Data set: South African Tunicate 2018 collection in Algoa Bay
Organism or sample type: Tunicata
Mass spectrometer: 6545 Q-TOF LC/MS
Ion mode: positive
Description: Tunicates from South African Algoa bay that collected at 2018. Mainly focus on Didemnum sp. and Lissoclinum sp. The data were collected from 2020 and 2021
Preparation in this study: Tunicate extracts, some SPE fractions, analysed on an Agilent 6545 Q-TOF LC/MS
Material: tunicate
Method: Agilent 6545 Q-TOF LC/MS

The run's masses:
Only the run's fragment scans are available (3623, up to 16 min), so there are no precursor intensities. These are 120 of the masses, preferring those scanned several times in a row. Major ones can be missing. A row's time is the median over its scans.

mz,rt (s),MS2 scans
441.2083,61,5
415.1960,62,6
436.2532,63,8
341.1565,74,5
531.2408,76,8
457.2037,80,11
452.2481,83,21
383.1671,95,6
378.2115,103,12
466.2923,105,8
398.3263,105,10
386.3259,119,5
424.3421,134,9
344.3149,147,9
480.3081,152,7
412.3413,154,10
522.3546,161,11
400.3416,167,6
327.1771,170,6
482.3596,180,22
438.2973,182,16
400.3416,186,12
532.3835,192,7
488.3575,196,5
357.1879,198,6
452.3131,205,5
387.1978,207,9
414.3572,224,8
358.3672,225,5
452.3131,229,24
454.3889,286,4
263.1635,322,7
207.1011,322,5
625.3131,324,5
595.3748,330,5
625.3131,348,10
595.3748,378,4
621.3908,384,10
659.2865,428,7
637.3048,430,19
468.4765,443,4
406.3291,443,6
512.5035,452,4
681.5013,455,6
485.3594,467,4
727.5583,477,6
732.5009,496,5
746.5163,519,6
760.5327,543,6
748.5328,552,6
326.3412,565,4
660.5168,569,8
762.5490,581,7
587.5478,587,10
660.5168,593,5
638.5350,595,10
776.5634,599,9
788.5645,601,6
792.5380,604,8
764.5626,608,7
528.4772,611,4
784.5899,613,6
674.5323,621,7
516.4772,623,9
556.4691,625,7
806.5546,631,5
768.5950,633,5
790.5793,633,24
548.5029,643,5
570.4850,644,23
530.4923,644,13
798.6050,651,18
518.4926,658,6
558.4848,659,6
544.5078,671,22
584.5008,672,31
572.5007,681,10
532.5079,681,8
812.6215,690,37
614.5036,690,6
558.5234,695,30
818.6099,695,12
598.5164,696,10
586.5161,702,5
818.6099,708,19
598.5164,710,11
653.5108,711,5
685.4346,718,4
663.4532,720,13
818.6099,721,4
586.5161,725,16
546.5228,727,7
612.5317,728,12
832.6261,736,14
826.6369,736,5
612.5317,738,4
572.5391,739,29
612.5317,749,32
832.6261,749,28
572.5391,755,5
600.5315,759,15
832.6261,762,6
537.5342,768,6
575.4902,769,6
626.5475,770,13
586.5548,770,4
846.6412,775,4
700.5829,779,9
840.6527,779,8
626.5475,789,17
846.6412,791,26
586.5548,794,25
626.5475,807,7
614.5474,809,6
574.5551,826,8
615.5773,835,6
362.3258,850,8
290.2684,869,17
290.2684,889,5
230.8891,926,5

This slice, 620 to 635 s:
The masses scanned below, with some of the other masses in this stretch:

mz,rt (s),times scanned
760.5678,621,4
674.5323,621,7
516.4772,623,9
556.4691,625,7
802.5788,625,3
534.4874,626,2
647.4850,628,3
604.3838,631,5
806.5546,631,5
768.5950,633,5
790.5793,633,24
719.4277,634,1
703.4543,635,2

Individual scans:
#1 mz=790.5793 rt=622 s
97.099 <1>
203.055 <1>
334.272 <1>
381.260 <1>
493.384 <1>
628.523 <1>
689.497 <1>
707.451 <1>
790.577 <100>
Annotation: Tentatively the lipid HexCer 38:3;O3 (C44H81NO9, [M+Na]+). (p = 0.61).
Assigned peaks: m/z 203.055 C8H11O6+; m/z 381.260 C20H38NaO5+; m/z 493.384 C28H54NaO5+; m/z 790.577 precursor

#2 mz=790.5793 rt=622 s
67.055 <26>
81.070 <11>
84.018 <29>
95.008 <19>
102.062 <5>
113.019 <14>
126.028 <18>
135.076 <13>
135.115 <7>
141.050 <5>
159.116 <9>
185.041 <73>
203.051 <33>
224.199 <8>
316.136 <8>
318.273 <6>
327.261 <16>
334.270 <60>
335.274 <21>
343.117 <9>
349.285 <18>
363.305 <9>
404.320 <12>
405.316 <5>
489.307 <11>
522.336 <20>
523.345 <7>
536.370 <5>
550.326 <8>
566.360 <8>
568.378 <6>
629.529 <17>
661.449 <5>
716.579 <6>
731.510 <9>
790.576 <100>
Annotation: Tentative composition C46H81NO7P+. This scan alone may not settle the call.

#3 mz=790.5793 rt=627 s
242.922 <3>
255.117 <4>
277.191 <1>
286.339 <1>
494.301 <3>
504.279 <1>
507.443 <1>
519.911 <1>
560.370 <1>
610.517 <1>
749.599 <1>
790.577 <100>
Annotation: Likely formula C46H80NO7P ([M+H]+, ion C46H81NO7P+). This scan alone may not settle the call. (p = 0.74).
Assigned peaks: m/z 255.117 C20H15+; m/z 277.191 C14H30O3P+; m/z 494.301 C27H45NO5P+; m/z 560.370 C29H55NO7P+; m/z 790.577 precursor

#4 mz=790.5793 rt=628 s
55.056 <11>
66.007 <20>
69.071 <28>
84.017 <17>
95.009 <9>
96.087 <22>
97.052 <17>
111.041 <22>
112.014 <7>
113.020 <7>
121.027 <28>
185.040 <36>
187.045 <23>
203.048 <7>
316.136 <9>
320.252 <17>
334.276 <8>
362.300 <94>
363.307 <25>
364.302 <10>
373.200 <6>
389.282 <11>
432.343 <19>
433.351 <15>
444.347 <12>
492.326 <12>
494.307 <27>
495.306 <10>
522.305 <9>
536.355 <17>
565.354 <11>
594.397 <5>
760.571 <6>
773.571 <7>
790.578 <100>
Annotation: Tentative composition C46H81NO7P+. This scan alone may not settle the call.

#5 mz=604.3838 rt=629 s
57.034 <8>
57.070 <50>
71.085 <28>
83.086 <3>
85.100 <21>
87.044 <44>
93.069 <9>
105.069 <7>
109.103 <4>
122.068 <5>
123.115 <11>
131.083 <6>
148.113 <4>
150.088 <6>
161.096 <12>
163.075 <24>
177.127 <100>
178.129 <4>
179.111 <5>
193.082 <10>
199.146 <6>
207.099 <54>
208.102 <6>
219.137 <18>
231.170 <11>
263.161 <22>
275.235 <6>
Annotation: [M+NH4]+ of C34H50O8; best candidate, uncertain: Cc1cc(CCC(=O)OCCOCCOCCOC(=O)CCc2cc(C)c(O)c(C(C)(C)C)c2)cc(C(C)(C)C)c1O. (p = 0.63). Likely class: Benzene and substituted derivatives.
Possible structures for C34H50O8 [M+NH4]+ (probability): Cc1cc(CCC(=O)OCCOCCOCCOC(=O)CCc2cc(C)c(O)c(C(C)(C)C)c2)cc(C(C)(C)C)c1O, p=63%; Cc1cc(O)c(C(C)(C)C)cc1CCC(=O)OCCOCCOCCOC(=O)CCc1cc(C(C)(C)C)c(O)cc1C, p=4%; none of these, p=33%
Assigned peaks: m/z 57.034 C3H5O+; m/z 57.070 C4H9+; m/z 71.085 C5H11+; m/z 85.100 C6H13+; m/z 87.044 C4H7O2+; m/z 93.069 C7H9+; m/z 105.069 C8H9+; m/z 161.096 C11H13O+; m/z 163.075 C10H11O2+; m/z 177.127 C12H17O+; m/z 219.137 C14H19O2+

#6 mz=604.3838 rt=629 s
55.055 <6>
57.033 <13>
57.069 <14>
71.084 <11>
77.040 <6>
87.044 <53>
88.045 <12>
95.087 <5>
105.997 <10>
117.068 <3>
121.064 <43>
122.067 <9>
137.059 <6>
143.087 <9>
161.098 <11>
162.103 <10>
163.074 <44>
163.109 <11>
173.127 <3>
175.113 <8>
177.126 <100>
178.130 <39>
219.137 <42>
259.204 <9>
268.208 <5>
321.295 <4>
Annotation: [M+NH4]+ of C34H50O8; best candidate, uncertain: Cc1cc(CCC(=O)OCCOCCOCCOC(=O)CCc2cc(C)c(O)c(C(C)(C)C)c2)cc(C(C)(C)C)c1O. This scan alone may not settle the call. (p = 0.59).
Possible structures for C34H50O8 [M+NH4]+ (probability): Cc1cc(CCC(=O)OCCOCCOCCOC(=O)CCc2cc(C)c(O)c(C(C)(C)C)c2)cc(C(C)(C)C)c1O, p=59%; none of these, p=41%
Assigned peaks: m/z 55.055 C4H7+; m/z 57.033 C3H5O+; m/z 57.069 C4H9+; m/z 87.044 C4H7O2+; m/z 121.064 C8H9O+; m/z 137.059 C8H9O2+; m/z 163.074 C10H11O2+; m/z 177.126 C12H17O+; m/z 219.137 C14H19O2+

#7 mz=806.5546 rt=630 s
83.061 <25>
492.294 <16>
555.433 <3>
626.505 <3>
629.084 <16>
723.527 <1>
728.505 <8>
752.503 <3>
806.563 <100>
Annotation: Elutes with scan 1, and the two masses fit one molecule, C44H81NO9, as [M+Na]+ there and [M+K]+ here. Going by this scan only: Losses from the precursor: C6H6 to 728.505. Fragments with one fitting formula: 83.061 C4H7N2+.

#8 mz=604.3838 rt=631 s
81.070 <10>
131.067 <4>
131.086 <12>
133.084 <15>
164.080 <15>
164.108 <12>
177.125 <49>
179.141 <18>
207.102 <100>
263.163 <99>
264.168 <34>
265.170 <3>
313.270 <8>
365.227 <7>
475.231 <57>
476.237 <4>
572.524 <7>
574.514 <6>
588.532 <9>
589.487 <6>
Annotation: Tentatively Cc1cc(CCC(=O)OCCOCCOCCOC(=O)CCc2cc(C)c(O)c(C(C)(C)C)c2)cc(C(C)(C)C)c1O or a related isomer (C34H50O8, [M+NH4]+). This scan alone may not settle the call. (p = 0.69).
Possible structures for C34H50O8 [M+NH4]+ (probability): Cc1cc(CCC(=O)OCCOCCOCCOC(=O)CCc2cc(C)c(O)c(C(C)(C)C)c2)cc(C(C)(C)C)c1O, p=31%; Cc1cc(O)c(C(C)(C)C)cc1CCC(=O)OCCOCCOCCOC(=O)CCc1cc(C(C)(C)C)c(O)cc1C, p=3%; none of these, p=66%
Assigned peaks: m/z 81.070 C6H9+; m/z 164.108 C10H14NO+; m/z 207.102 C12H15O3+; m/z 263.163 C16H23O3+; m/z 475.231 C26H35O8+

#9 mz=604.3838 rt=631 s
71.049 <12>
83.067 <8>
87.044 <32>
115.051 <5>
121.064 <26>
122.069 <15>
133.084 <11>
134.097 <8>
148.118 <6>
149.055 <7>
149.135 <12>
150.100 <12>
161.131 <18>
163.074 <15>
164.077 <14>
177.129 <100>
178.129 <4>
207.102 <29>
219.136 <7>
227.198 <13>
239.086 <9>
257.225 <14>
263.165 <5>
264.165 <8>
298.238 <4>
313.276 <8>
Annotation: Tentative composition C34H54NO8+.

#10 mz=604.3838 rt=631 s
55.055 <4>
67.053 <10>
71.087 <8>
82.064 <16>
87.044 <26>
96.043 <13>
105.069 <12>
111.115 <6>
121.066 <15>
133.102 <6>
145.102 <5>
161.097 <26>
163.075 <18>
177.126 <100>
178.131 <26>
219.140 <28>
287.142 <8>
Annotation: Tentative composition C34H54NO8+. This scan alone may not settle the call.

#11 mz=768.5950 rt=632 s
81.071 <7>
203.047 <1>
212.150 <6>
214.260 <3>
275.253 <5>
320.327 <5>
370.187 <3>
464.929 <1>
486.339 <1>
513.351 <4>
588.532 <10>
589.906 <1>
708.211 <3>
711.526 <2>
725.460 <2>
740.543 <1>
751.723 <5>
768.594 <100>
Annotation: Elutes with scan 1, and the two masses fit one molecule, C44H81NO9, as [M+Na]+ there and [M+H]+ here. The ion is then C44H82NO9+.

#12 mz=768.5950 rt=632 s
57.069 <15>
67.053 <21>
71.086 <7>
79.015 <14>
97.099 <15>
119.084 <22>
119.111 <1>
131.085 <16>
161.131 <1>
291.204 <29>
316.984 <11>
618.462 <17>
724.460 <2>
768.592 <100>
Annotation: Comes out with scan 1, and the two masses fit one molecule, C44H81NO9, as [M+Na]+ there and [M+H]+ here. Without that clue: Fragments with one fitting formula: 131.085 C10H11+, 71.086 C5H11+.

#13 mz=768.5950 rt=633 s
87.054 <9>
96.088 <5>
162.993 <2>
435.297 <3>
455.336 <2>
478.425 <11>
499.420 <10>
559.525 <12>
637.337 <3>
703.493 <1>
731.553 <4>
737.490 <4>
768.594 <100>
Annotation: Appears at about the same time as scan 1, and the two masses fit one molecule, C44H81NO9, as [M+Na]+ there and [M+H]+ here. Tentatively the lipid HexCer 38:3;O3 (C44H81NO9, [M+H]+). Another ion of the same compound would help confirm this. (p = 0.68).
Assigned peaks: m/z 435.297 C22H43O8+; m/z 455.336 C26H47O6+; m/z 478.425 C30H56NO3+; m/z 559.525 C41H67+; m/z 768.594 precursor

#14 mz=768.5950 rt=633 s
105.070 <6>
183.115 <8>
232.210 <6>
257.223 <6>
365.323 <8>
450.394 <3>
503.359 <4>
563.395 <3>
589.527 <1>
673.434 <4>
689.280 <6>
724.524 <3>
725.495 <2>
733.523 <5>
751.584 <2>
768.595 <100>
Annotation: Appears at about the same time as scan 1, and together they fit one molecule, C44H81NO9, as [M+Na]+ there and [M+H]+ here. The ion is then C44H82NO9+.

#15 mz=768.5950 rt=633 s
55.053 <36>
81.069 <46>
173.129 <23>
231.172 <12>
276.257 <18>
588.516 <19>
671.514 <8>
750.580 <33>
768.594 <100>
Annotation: Appears at about the same time as scan 1, and the two masses fit one molecule, C44H81NO9, as [M+Na]+ there and [M+H]+ here. The ion is then C44H82NO9+.

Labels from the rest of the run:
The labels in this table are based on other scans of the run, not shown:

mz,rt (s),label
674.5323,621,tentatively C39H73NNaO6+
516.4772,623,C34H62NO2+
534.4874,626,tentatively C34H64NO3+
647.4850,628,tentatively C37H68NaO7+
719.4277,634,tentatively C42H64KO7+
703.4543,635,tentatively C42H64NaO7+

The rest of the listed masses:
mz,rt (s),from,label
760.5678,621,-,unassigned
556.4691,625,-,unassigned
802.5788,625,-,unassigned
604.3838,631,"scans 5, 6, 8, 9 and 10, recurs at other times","tentatively Cc1cc(CCC(=O)OCCOCCOCCOC(=O)CCc2cc(C)c(O)c(C(C)(C)C)c2)cc(C(C)(C)C)c1O, C34H50O8 [M+NH4]+, usually a lab contaminant (perhaps background, or a peak's tail)"
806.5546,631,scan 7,unassigned
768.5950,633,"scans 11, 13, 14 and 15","tentatively HexCer 38:3;O3, C44H81NO9 [M+H]+"
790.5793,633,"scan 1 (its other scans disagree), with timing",probably [M+Na]+ of the molecule that gives 768.5950 (tentatively HexCer 38:3;O3)

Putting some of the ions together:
- At 633 s, 2 masses probably come from one molecule, tentatively HexCer 38:3;O3 (C44H81NO9): 768.5950 [M+H]+ and 790.5793 [M+Na]+.